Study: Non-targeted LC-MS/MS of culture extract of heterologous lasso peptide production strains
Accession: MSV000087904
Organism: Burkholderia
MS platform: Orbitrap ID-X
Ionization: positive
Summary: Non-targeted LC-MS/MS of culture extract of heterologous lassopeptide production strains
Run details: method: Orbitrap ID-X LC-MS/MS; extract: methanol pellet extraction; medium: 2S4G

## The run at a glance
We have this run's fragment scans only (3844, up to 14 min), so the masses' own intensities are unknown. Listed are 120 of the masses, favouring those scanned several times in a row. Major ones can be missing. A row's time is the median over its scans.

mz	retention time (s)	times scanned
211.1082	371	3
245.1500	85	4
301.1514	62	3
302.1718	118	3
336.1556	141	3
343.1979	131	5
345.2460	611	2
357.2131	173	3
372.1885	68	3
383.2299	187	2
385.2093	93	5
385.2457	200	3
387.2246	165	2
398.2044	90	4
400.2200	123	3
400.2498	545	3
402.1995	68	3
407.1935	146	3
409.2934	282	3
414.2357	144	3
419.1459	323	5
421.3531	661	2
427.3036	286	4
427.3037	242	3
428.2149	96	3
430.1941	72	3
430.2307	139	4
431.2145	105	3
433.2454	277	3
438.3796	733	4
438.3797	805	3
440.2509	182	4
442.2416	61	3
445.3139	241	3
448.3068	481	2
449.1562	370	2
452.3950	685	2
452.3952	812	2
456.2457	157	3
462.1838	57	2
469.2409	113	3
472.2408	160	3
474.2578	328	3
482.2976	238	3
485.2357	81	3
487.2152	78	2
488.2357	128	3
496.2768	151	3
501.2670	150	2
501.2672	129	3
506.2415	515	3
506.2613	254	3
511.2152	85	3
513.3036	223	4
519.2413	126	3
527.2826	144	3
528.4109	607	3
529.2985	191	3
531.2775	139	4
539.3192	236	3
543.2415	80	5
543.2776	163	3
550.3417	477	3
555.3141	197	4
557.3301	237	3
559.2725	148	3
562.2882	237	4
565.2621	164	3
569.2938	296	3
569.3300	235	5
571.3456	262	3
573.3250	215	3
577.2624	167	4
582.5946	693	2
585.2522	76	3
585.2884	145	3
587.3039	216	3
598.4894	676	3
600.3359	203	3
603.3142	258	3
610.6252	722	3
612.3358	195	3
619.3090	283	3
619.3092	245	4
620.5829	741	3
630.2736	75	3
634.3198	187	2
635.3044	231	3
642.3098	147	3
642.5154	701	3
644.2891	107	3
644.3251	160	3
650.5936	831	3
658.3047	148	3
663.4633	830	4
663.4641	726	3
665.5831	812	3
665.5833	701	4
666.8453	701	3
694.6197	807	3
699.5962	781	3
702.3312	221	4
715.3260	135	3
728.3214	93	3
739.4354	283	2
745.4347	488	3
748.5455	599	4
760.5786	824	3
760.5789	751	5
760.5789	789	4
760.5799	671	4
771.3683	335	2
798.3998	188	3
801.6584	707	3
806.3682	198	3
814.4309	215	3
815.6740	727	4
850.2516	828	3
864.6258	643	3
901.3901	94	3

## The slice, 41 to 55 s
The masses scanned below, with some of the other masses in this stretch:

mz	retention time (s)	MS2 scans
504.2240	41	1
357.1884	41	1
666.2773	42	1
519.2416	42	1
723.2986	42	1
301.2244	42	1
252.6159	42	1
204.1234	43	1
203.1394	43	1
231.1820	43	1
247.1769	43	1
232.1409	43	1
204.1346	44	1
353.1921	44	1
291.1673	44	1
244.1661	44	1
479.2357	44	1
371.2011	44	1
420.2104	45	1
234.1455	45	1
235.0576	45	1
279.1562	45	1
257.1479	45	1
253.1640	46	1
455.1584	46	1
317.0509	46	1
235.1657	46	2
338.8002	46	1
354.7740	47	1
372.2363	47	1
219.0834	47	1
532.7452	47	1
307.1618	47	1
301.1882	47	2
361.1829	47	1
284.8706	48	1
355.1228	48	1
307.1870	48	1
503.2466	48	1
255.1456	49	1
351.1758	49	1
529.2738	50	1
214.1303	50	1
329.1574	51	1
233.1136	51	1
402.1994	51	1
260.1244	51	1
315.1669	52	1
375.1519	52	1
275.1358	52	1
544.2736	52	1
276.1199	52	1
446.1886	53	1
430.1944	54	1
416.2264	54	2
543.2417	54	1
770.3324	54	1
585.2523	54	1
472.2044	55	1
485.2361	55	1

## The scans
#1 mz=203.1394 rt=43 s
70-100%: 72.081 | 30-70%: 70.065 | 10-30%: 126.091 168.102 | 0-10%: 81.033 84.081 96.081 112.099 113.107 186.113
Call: Composition C9H19N2O3+; not identified further.
Peak formulas, by exact mass: 70.065 = C4H8N+ loss of C5H11NO3 | 72.081 = C4H10N+ loss of C5H9NO3 | 84.081 = C5H10N+ loss of C4H9NO3 | 113.107 = C6H13N2+ loss of C3H6O3 | 126.091 = C7H12NO+ loss of C2H7NO2 | 168.102 = C9H14NO2+ loss of H2O + NH3 | 186.113 = C9H16NO3+ loss of NH3

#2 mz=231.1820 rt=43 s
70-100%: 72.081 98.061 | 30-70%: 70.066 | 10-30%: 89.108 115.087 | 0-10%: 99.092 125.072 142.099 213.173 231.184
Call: Ion C10H23N4O2+; neutral C10H22N4O2, RDBE 2; structure open.
Peak formulas, by exact mass: 70.066 = C4H8N+ loss of C6H15N3O2 | 72.081 = C4H10N+ loss of C6H13N3O2 | 89.108 = C4H13N2+ loss of C6H10N2O2 | 98.061 = C5H8NO+ loss of C5H15N3O | 99.092 = C5H11N2+ loss of C5H12N2O2 | 115.087 = C5H11N2O+ loss of C5H12N2O | 125.072 = C6H9N2O+ | 231.184 = C10H23N4O2+ precursor

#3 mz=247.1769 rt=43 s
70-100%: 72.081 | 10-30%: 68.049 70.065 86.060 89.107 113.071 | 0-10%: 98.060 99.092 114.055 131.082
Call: Ion C10H23N4O3+, likely [M+H]+ of C10H22N4O3; structure open. Likely class: Carboxylic acids and derivatives.
Peak formulas, by exact mass: 68.049 = C4H6N+ loss of C6H17N3O3 | 70.065 = C4H8N+ loss of C6H15N3O3 | 72.081 = C4H10N+ loss of C6H13N3O3 | 86.060 = C4H8NO+ loss of C6H15N3O2 | 89.107 = C4H13N2+ loss of C6H10N2O3 | 98.060 = C5H8NO+ loss of C5H15N3O2 | 99.092 = C5H11N2+ loss of C5H12N2O3 | 113.071 = C5H9N2O+ loss of C5H14N2O2 | 114.055 = C5H8NO2+ loss of C5H15N3O | 131.082 = C5H11N2O2+ loss of C5H12N2O

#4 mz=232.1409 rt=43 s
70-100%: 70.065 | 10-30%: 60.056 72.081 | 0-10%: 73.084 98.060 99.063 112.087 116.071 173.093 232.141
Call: Tentatively Arginylglycine, N=C(N)NCCCC(N)C(=O)NCC(=O)O or a related isomer (C8H17N5O3, [M+H]+). Likely class: Carboxylic acids and derivatives.
Peak formulas, by exact mass: 70.065 = C4H8N+ loss of C4H10N4O3 | 72.081 = C4H10N+ loss of C4H8N4O3 | 98.060 = C5H8NO+ loss of C3H10N4O2 | 112.087 = C5H10N3+ loss of C3H8N2O3 | 173.093 = C7H13N2O3+ loss of CH5N3 | 232.141 = C8H18N5O3+ precursor

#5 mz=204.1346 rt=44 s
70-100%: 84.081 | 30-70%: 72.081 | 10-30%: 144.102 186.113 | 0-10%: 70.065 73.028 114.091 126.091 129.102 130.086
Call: Ion C8H18N3O3+, likely [M+H]+ of C8H17N3O3; structure open. Likely class: Carboxylic acids and derivatives.
Candidates for C8H17N3O3 [M+H]+, with the chance of each: 0.13 GK dipeptide, NCCCCC(NC(=O)CN)C(=O)O | 0.03 N(6)-glycyl-lysine, NCC(=O)NCCCCC(N)C(=O)O | 0.84 something else
Peak formulas, by exact mass: 70.065 = C4H8N+ loss of C4H10N2O3 | 72.081 = C4H10N+ loss of C4H8N2O3 | 84.081 = C5H10N+ loss of C3H8N2O3 | 114.091 = C6H12NO+ loss of C2H6N2O2 | 126.091 = C7H12NO+ loss of CH6N2O2 | 129.102 = C6H13N2O+ loss of C2H5NO2 | 130.086 = C6H12NO2+ loss of C2H6N2O | 144.102 = C7H14NO2+ loss of CH4N2O

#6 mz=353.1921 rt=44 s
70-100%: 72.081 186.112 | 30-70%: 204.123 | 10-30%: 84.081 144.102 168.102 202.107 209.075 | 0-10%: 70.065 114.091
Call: Ion C14H29N2O8+, likely [M+H]+ of C14H28N2O8; structure open.
Peak formulas, by exact mass: 70.065 = C4H8N+ | 72.081 = C4H10N+ | 84.081 = C5H10N+ | 114.091 = C6H12NO+ | 144.102 = C7H14NO2+ | 168.102 = C9H14NO2+ | 186.112 = C9H16NO3+ loss of C5H13NO5 | 202.107 = C9H16NO4+ loss of C5H13NO4 | 204.123 = C9H18NO4+ loss of C5H11NO4

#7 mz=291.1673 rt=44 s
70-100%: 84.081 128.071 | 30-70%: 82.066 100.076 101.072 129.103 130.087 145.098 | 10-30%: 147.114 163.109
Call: Ion C11H23N4O5+, likely [M+H]+ of C11H22N4O5; structure open.
Peak formulas, by exact mass: 82.066 = C5H8N+ | 84.081 = C5H10N+ | 100.076 = C5H10NO+ loss of C6H13N3O4 | 101.072 = C4H9N2O+ loss of C7H14N2O4 | 128.071 = C6H10NO2+ loss of C5H13N3O3 | 129.103 = C6H13N2O+ loss of C5H10N2O4 | 130.087 = C6H12NO2+ loss of C5H11N3O3

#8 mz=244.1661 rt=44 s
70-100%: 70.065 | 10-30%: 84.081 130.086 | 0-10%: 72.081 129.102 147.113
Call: Tentatively Lysylproline, NCCCCC(N)C(=O)N1CCCC1C(=O)O or a related isomer (C11H21N3O3, [M+H]+). Likely class: Carboxylic acids and derivatives.
Candidates for C11H21N3O3 [M+H]+, with the chance of each: 0.08 Lysylproline, NCCCCC(N)C(=O)N1CCCC1C(=O)O | 0.08 prolyllysine, NCCCCC(NC(=O)C1CCCN1)C(=O)O | 0.84 something else
Peak formulas, by exact mass: 70.065 = C4H8N+ loss of C7H14N2O3 | 84.081 = C5H10N+ loss of C6H12N2O3 | 129.102 = C6H13N2O+ loss of C5H9NO2 | 130.086 = C6H12NO2+ loss of C5H10N2O | 147.113 = C6H15N2O2+ loss of C5H7NO

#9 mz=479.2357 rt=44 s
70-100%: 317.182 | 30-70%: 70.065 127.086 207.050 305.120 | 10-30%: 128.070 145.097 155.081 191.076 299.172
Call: Losses from the precursor: C6H10O5 to 317.182, C6H12O6 to 299.172. By mass alone: 145.097 C6H13N2O2+, 70.065 C4H8N+. Candidate ion formulas, none certain: C19H35N4O10+, score 0.16.

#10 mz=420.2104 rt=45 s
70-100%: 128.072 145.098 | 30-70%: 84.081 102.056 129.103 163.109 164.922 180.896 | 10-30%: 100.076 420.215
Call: By mass alone: 84.081 C5H10N+.

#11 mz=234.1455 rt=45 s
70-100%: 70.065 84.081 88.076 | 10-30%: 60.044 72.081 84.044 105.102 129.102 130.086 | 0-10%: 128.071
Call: Ion C9H20N3O4+, likely [M+H]+ of C9H19N3O4; structure open. Likely class: Carboxylic acids and derivatives.
Peak formulas, by exact mass: 60.044 = C2H6NO+ loss of C7H14N2O3 | 70.065 = C4H8N+ loss of C5H12N2O4 | 72.081 = C4H10N+ loss of C5H10N2O4 | 84.044 = C4H6NO+ loss of C5H14N2O3 | 84.081 = C5H10N+ loss of C4H10N2O4 | 88.076 = C4H10NO+ loss of C5H10N2O3 | 105.102 = C4H13N2O+ loss of C5H7NO3 | 128.071 = C6H10NO2+ loss of C3H10N2O2 | 129.102 = C6H13N2O+ loss of C3H7NO3 | 130.086 = C6H12NO2+ loss of C3H8N2O2

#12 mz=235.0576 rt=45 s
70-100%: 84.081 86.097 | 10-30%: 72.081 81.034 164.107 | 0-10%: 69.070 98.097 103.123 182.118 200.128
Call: By mass alone: 86.097 C5H12N+, 84.081 C5H10N+, 81.034 C5H5O+, 72.081 C4H10N+. Candidate ion formulas, none certain: C8H15N2O2S2+, score 0.43.

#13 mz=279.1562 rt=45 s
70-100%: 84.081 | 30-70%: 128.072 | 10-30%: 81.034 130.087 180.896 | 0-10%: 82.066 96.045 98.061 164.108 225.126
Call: By mass alone: 98.061 C5H8NO+, 84.081 C5H10N+, 82.066 C5H8N+, 81.034 C5H5O+.

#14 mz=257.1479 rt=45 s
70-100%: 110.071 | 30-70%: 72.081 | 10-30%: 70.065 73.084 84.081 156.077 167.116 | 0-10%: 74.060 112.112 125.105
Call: Ion C10H22N2NaO4+, likely [M+Na]+ of C10H22N2O4; structure open. This ion alone may not settle the call.
Peak formulas, by exact mass: 70.065 = C4H8N+ loss of C6H14NNaO4 | 72.081 = C4H10N+ loss of C6H12NNaO4 | 74.060 = C3H8NO+ loss of C7H14NNaO3 | 84.081 = C5H10N+ loss of C5H12NNaO4 | 112.112 = C7H14N+ loss of C3H8NNaO4 | 125.105 = C5H14N2Na+ loss of C5H8O4 | 167.116 = C7H16N2NaO+ loss of C3H6O3

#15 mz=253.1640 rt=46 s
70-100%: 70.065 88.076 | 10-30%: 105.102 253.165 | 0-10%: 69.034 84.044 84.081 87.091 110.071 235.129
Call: By mass alone: 110.071 C5H8N3+, 105.102 C4H13N2O+, 88.076 C4H10NO+, 87.091 C4H11N2+, 70.065 C4H8N+.

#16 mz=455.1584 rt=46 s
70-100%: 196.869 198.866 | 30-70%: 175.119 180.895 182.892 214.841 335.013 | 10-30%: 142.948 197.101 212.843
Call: Best ion formula, uncertain: C17H28N4NaO7S+. This ion alone may not settle the call. Much of the strong signal is not assigned to this ion.

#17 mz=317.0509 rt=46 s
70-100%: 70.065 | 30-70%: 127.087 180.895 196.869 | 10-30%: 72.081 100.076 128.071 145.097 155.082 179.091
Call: By mass alone: 100.076 C5H10NO+, 72.081 C4H10N+, 70.065 C4H8N+.

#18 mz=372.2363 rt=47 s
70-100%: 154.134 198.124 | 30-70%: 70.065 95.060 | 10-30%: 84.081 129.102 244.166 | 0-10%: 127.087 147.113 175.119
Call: By mass alone: 154.134 C8H16N3+, 147.113 C6H15N2O2+, 129.102 C6H13N2O+, 127.087 C6H11N2O+, 95.060 C5H7N2+, 84.081 C5H10N+, 70.065 C4H8N+. Candidate ion formulas, none certain: C15H30N7O4+, score 0.10.

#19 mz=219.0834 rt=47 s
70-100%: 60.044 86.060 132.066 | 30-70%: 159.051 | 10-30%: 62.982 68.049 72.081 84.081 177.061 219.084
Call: By mass alone: 86.060 C4H8NO+, 84.081 C5H10N+, 72.081 C4H10N+, 68.049 C4H6N+, 60.044 C2H6NO+.

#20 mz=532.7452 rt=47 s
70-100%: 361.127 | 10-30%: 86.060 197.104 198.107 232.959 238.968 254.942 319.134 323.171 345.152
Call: By mass alone: 86.060 C4H8NO+.

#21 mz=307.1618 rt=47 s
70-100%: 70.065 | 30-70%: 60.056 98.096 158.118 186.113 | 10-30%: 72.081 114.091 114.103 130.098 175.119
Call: Best ion formula, uncertain: C11H23N4O6+. Likely class: Carboxylic acids and derivatives.
Candidates for C11H22N4O6 [M+H]+, with the chance of each: 0.11 NC(N)=NCCCC(N)C(=O)OC(C=O)C(O)C(O)CO | 0.04 NC(N)=NCCCC(NC1OC(CO)C(O)C1O)C(=O)O | 0.85 something else
Peak formulas, by exact mass: 70.065 = C4H8N+ | 72.081 = C4H10N+ | 98.096 = C6H12N+ | 114.091 = C6H12NO+ loss of C5H11N3O5 | 114.103 = C5H12N3+ loss of C6H11NO6 | 130.098 = C5H12N3O+ loss of C6H11NO5 | 158.118 = C8H16NO2+ loss of C3H7N3O4 | 175.119 = C6H15N4O2+ loss of C5H8O4 | 186.113 = C9H16NO3+ loss of C2H7N3O3

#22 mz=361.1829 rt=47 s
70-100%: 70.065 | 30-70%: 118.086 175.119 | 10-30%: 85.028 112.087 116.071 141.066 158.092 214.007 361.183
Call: By mass alone: 158.092 C6H12N3O2+, 141.066 C6H9N2O2+, 118.086 C5H12NO2+, 116.071 C5H10NO2+, 112.087 C5H10N3+, 85.028 C4H5O2+, 70.065 C4H8N+. Candidate ion formulas, none certain: C13H25N6O6+, score 0.34.

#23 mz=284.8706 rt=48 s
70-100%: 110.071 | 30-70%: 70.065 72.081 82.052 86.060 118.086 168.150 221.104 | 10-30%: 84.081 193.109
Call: By mass alone: 84.081 C5H10N+, 72.081 C4H10N+, 70.065 C4H8N+.

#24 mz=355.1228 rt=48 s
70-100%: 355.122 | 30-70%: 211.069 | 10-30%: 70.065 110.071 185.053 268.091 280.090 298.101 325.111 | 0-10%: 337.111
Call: Best ion formula, uncertain: C12H20N4NaO7+.
Peak formulas, by exact mass: 70.065 = C4H8N+ | 110.071 = C5H8N3+ | 185.053 = C5H10N2NaO4+ loss of C7H10N2O3 | 211.069 = C7H12N2NaO4+ loss of C5H8N2O3 | 268.091 = C9H15N3NaO5+ loss of C3H5NO2 | 280.090 = C10H15N3NaO5+ loss of C2H5NO2 | 298.101 = C10H17N3NaO6+ loss of C2H3NO | 325.111 = C11H18N4NaO6+ loss of CH2O | 337.111 = C12H18N4NaO6+ loss of H2O | 355.122 = C12H20N4NaO7+ precursor

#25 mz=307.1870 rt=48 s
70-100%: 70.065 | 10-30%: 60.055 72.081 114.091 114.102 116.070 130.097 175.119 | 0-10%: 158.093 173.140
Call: By mass alone: 173.140 C7H17N4O+, 158.093 C6H12N3O2+, 130.097 C5H12N3O+, 116.070 C5H10NO2+, 114.102 C5H12N3+, 114.091 C6H12NO+, 72.081 C4H10N+, 70.065 C4H8N+.

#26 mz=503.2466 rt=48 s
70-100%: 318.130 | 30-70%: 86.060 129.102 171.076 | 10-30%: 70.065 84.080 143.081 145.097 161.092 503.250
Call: By mass alone: 171.076 C7H11N2O3+, 161.092 C6H13N2O3+, 145.097 C6H13N2O2+, 143.081 C6H11N2O2+, 86.060 C4H8NO+, 84.080 C5H10N+, 70.065 C4H8N+.

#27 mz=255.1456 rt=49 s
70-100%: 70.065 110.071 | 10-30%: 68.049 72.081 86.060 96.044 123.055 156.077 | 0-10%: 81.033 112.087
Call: Composition C11H19N4O3+; not identified further.
Peak formulas, by exact mass: 68.049 = C4H6N+ loss of C7H13N3O3 | 70.065 = C4H8N+ loss of C7H11N3O3 | 72.081 = C4H10N+ loss of C7H9N3O3 | 81.033 = C5H5O+ loss of C6H14N4O2 | 86.060 = C4H8NO+ loss of C7H11N3O2 | 96.044 = C5H6NO+ loss of C6H13N3O2 | 110.071 = C5H8N3+ loss of C6H11NO3 | 112.087 = C5H10N3+ loss of C6H9NO3 | 123.055 = C6H7N2O+ loss of C5H12N2O2 | 156.077 = C6H10N3O2+ loss of C5H9NO

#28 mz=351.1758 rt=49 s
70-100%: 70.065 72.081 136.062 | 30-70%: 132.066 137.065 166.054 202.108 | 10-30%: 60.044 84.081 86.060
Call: Ion C13H24N6NaO4+, likely [M+Na]+ of C13H24N6O4; structure open. This ion alone may not settle the call.
Peak formulas, by exact mass: 60.044 = C2H6NO+ | 70.065 = C4H8N+ | 72.081 = C4H10N+ | 84.081 = C5H10N+ | 86.060 = C4H8NO+ | 132.066 = C5H10NO3+ | 136.062 = C5H6N5+ | 166.054 = C11H6N2+• | 202.108 = C9H16NO4+ loss of C4H8N5Na

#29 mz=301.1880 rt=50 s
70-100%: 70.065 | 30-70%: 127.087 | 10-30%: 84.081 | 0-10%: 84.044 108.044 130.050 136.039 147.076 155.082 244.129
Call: Ion C13H25N4O4+, likely [M+H]+ of C13H24N4O4; structure open.
Candidates for C13H24N4O4 [M+H]+, with the chance of each: 0.10 glycylprolyllysine, NCCCCC(NC(=O)C1CCCN1C(=O)CN)C(=O)O | 0.90 something else
Peak formulas, by exact mass: 70.065 = C4H8N+ | 84.044 = C4H6NO+ | 84.081 = C5H10N+ | 108.044 = C6H6NO+ loss of C7H19N3O3 | 127.087 = C6H11N2O+ loss of C7H14N2O3 | 130.050 = C5H8NO3+ loss of C8H17N3O | 147.076 = C5H11N2O3+ loss of C8H14N2O | 155.082 = C7H11N2O2+ loss of C6H14N2O2

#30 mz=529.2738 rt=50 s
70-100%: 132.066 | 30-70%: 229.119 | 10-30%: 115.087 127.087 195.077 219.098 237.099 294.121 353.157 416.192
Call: Best formula C21H36N8O8 as [M+H]+; not identified further.
Peak formulas, by exact mass: 115.087 = C5H11N2O+ | 127.087 = C6H11N2O+ | 132.066 = C5H10NO3+ | 195.077 = C9H11N2O3+ | 219.098 = C8H15N2O5+ | 237.099 = C10H13N4O3+ | 294.121 = C14H18N2O5+• | 353.157 = C14H21N6O5+ loss of C7H16N2O3 | 416.192 = C20H26N5O5+

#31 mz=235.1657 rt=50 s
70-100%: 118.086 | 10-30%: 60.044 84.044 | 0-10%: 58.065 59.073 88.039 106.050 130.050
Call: Appears at about the same time as scan 14, and the two masses fit one molecule, C10H22N2O4, as [M+Na]+ there and [M+H]+ here. The ion is then C10H23N2O4+.
Peak formulas, by exact mass: 60.044 = C2H6NO+ loss of C8H17NO3 | 84.044 = C4H6NO+ | 88.039 = C3H6NO2+ loss of C7H17NO2 | 106.050 = C3H8NO3+ loss of C7H15NO | 118.086 = C5H12NO2+ loss of C5H11NO2

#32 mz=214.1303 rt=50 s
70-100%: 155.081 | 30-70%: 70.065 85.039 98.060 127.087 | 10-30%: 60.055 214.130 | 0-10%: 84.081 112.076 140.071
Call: Composition C8H16N5O2+; not identified further. Likely class: Carboxylic acids and derivatives.
Peak formulas, by exact mass: 70.065 = C4H8N+ loss of C4H8N4O2 | 84.081 = C5H10N+ loss of C3H6N4O2 | 85.039 = C3H5N2O+ loss of C5H11N3O | 98.060 = C5H8NO+ loss of C3H8N4O | 112.076 = C6H10NO+ loss of C2H6N4O | 127.087 = C6H11N2O+ loss of C2H5N3O | 155.081 = C7H11N2O2+ loss of CH5N3 | 214.130 = C8H16N5O2+ precursor

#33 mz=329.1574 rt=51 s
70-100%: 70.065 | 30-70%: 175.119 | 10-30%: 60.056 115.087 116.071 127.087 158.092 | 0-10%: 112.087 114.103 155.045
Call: Ion C12H21N6O5+, likely [M+H]+ of C12H20N6O5; structure open.
Peak formulas, by exact mass: 70.065 = C4H8N+ | 112.087 = C5H10N3+ | 114.103 = C5H12N3+ | 115.087 = C5H11N2O+ | 116.071 = C5H10NO2+ | 127.087 = C6H11N2O+ | 155.045 = C6H7N2O3+ loss of C6H14N4O2 | 158.092 = C6H12N3O2+ loss of C6H9N3O3 | 175.119 = C6H15N4O2+ loss of C6H6N2O3

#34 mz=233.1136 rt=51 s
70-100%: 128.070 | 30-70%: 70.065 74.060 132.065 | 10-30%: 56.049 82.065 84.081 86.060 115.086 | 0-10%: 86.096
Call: Ion C9H17N2O5+, likely [M+H]+ of C9H16N2O5; structure open. Likely class: Carboxylic acids and derivatives.
Candidates for C9H16N2O5 [M+H]+, with the chance of each: 0.46 N2-Succinyl-ornithine, NCCCC(NC(=O)CCC(=O)O)C(=O)O | 0.54 something else
Peak formulas, by exact mass: 56.049 = C3H6N+ loss of C6H11NO5 | 70.065 = C4H8N+ loss of C5H9NO5 | 74.060 = C3H8NO+ loss of C6H9NO4 | 82.065 = C5H8N+ loss of C4H9NO5 | 84.081 = C5H10N+ loss of C4H7NO5 | 86.060 = C4H8NO+ loss of C5H9NO4 | 86.096 = C5H12N+ loss of C4H5NO5 | 115.086 = C5H11N2O+ loss of C4H6O4 | 128.070 = C6H10NO2+ loss of C3H7NO3 | 132.065 = C5H10NO3+ loss of C4H7NO2

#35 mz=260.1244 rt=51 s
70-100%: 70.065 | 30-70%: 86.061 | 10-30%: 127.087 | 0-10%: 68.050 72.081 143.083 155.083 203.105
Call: Tentatively Gly-Pro-Ser, NCC(=O)N1CCCC1C(=O)NC(CO)C(=O)O or a related isomer (C10H17N3O5, [M+H]+).
Peak formulas, by exact mass: 68.050 = C4H6N+ loss of C6H12N2O5 | 70.065 = C4H8N+ loss of C6H10N2O5 | 72.081 = C4H10N+ loss of C6H8N2O5 | 86.061 = C4H8NO+ loss of C6H10N2O4 | 127.087 = C6H11N2O+ loss of C4H7NO4

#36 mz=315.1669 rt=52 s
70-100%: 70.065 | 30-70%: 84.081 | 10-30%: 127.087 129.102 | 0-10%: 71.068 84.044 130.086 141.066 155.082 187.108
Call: Best ion formula, uncertain: C13H23N4O5+.
Peak formulas, by exact mass: 70.065 = C4H8N+ | 84.044 = C4H6NO+ | 84.081 = C5H10N+ | 127.087 = C6H11N2O+ loss of C7H12N2O4 | 129.102 = C6H13N2O+ loss of C7H10N2O4 | 130.086 = C6H12NO2+ loss of C7H11N3O3 | 187.108 = C8H15N2O3+ loss of C5H8N2O2

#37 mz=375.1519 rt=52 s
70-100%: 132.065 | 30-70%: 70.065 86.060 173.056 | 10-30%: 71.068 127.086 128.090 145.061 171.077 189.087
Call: Ion C14H23N4O8+, likely [M+H]+ of C14H22N4O8; structure open.
Peak formulas, by exact mass: 70.065 = C4H8N+ | 86.060 = C4H8NO+ | 127.086 = C6H11N2O+ | 132.065 = C5H10NO3+ | 145.061 = C5H9N2O3+ | 171.077 = C7H11N2O3+ | 173.056 = C6H9N2O4+ | 189.087 = C7H13N2O4+ loss of C7H10N2O4

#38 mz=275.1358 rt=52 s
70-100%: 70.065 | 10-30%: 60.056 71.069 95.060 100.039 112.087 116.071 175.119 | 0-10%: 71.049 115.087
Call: Tentatively 5-carbamimidamido-2-(3-carboxypropanoylamino)pentanoic acid, NC(N)=NCCCC(NC(=O)CCC(=O)O)C(=O)O or a related isomer (C10H18N4O5, [M+H]+). Likely class: Carboxylic acids and derivatives.
Peak formulas, by exact mass: 70.065 = C4H8N+ | 71.049 = C4H7O+ | 95.060 = C5H7N2+ loss of C5H12N2O5 | 100.039 = C4H6NO2+ loss of C6H13N3O3 | 112.087 = C5H10N3+ loss of C5H9NO5 | 115.087 = C5H11N2O+ loss of C5H8N2O4 | 116.071 = C5H10NO2+ loss of C5H9N3O3 | 175.119 = C6H15N4O2+ loss of C4H4O3

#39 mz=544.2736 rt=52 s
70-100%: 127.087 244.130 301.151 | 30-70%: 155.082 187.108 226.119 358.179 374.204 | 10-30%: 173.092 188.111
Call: Best ion formula, uncertain: C22H38N7O9+. This ion alone may not settle the call.
Peak formulas, by exact mass: 127.087 = C6H11N2O+ | 155.082 = C7H11N2O2+ | 173.092 = C7H13N2O3+ | 187.108 = C8H15N2O3+ | 226.119 = C10H16N3O3+ | 301.151 = C12H21N4O5+ | 374.204 = C15H28N5O6+ loss of C7H10N2O3

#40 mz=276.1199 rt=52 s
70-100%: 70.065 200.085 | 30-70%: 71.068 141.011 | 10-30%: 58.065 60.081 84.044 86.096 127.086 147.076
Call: Ion C10H18N3O6+, likely [M+H]+ of C10H17N3O6; structure open. This scan alone may not settle the call.
Peak formulas, by exact mass: 58.065 = C3H8N+ | 60.081 = C3H10N+ | 70.065 = C4H8N+ | 84.044 = C4H6NO+ loss of C6H12N2O5 | 86.096 = C5H12N+ loss of C5H6N2O6 | 127.086 = C6H11N2O+ loss of C4H7NO5 | 147.076 = C5H11N2O3+ loss of C5H7NO3

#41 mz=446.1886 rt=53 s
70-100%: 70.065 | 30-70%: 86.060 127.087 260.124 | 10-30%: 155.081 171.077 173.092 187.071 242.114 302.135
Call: By mass alone: 173.092 C7H13N2O3+, 171.077 C7H11N2O3+, 155.081 C7H11N2O2+, 127.087 C6H11N2O+, 86.060 C4H8NO+, 70.065 C4H8N+. Candidate ion formulas, none certain: C17H28N5O9+, score 0.43.

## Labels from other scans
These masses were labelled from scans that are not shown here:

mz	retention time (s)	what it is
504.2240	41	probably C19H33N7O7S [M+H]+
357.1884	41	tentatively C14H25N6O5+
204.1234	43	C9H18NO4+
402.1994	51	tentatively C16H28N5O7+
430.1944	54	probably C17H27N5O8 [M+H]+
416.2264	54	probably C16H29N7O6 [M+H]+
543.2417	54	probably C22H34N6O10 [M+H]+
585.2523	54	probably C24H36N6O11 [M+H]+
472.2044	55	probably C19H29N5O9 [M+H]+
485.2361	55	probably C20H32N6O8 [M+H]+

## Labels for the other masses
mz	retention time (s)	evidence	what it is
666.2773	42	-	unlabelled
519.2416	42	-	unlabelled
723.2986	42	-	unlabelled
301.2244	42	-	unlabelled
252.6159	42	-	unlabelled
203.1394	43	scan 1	C9H19N2O3+
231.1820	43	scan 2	C10H23N4O2+
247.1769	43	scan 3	probably C10H22N4O3 [M+H]+
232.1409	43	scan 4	tentatively Arginylglycine or an isomer, C8H17N5O3 [M+H]+
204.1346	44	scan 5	probably C8H17N3O3 [M+H]+
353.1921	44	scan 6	probably C14H28N2O8 [M+H]+
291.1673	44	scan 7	probably C11H22N4O5 [M+H]+
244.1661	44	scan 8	tentatively Lysylproline or an isomer, C11H21N3O3 [M+H]+
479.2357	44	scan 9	unlabelled
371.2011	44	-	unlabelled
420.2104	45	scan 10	unlabelled
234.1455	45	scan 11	probably C9H19N3O4 [M+H]+
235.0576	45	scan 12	unlabelled
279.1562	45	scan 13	unlabelled
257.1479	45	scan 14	probably C10H22N2O4 [M+Na]+
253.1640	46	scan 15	unlabelled
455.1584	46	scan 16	tentatively C17H28N4NaO7S+ (the spectrum may be mixed)
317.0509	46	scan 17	unlabelled
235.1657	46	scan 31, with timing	probably [M+H]+ of the molecule that gives 257.1479 (C10H22N2O4)
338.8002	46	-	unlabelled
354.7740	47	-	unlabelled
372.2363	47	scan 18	unlabelled
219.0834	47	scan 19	unlabelled
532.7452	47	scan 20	unlabelled
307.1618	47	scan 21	tentatively C11H23N4O6+
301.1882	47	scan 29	probably C13H24N4O4 [M+H]+
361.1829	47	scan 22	unlabelled
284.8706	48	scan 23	unlabelled
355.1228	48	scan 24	tentatively C12H20N4NaO7+
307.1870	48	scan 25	unlabelled
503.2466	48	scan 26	unlabelled
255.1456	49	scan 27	C11H19N4O3+
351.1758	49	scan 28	probably C13H24N6O4 [M+Na]+
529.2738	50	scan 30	probably C21H36N8O8 [M+H]+
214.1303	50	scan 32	C8H16N5O2+
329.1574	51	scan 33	probably C12H20N6O5 [M+H]+
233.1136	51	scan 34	probably C9H16N2O5 [M+H]+
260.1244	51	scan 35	tentatively Gly-Pro-Ser or an isomer, C10H17N3O5 [M+H]+
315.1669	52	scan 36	tentatively C13H23N4O5+
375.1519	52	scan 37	probably C14H22N4O8 [M+H]+
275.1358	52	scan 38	tentatively 5-carbamimidamido-2-(3-carboxypropanoylamino)pentanoic acid or an isomer, C10H18N4O5 [M+H]+
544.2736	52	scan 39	tentatively C22H38N7O9+
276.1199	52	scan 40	probably C10H17N3O6 [M+H]+
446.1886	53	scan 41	unlabelled
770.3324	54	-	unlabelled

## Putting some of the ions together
- At 45 s, 2 masses probably come from one molecule, C10H22N2O4: 257.1479 [M+Na]+ and 235.1657 [M+H]+.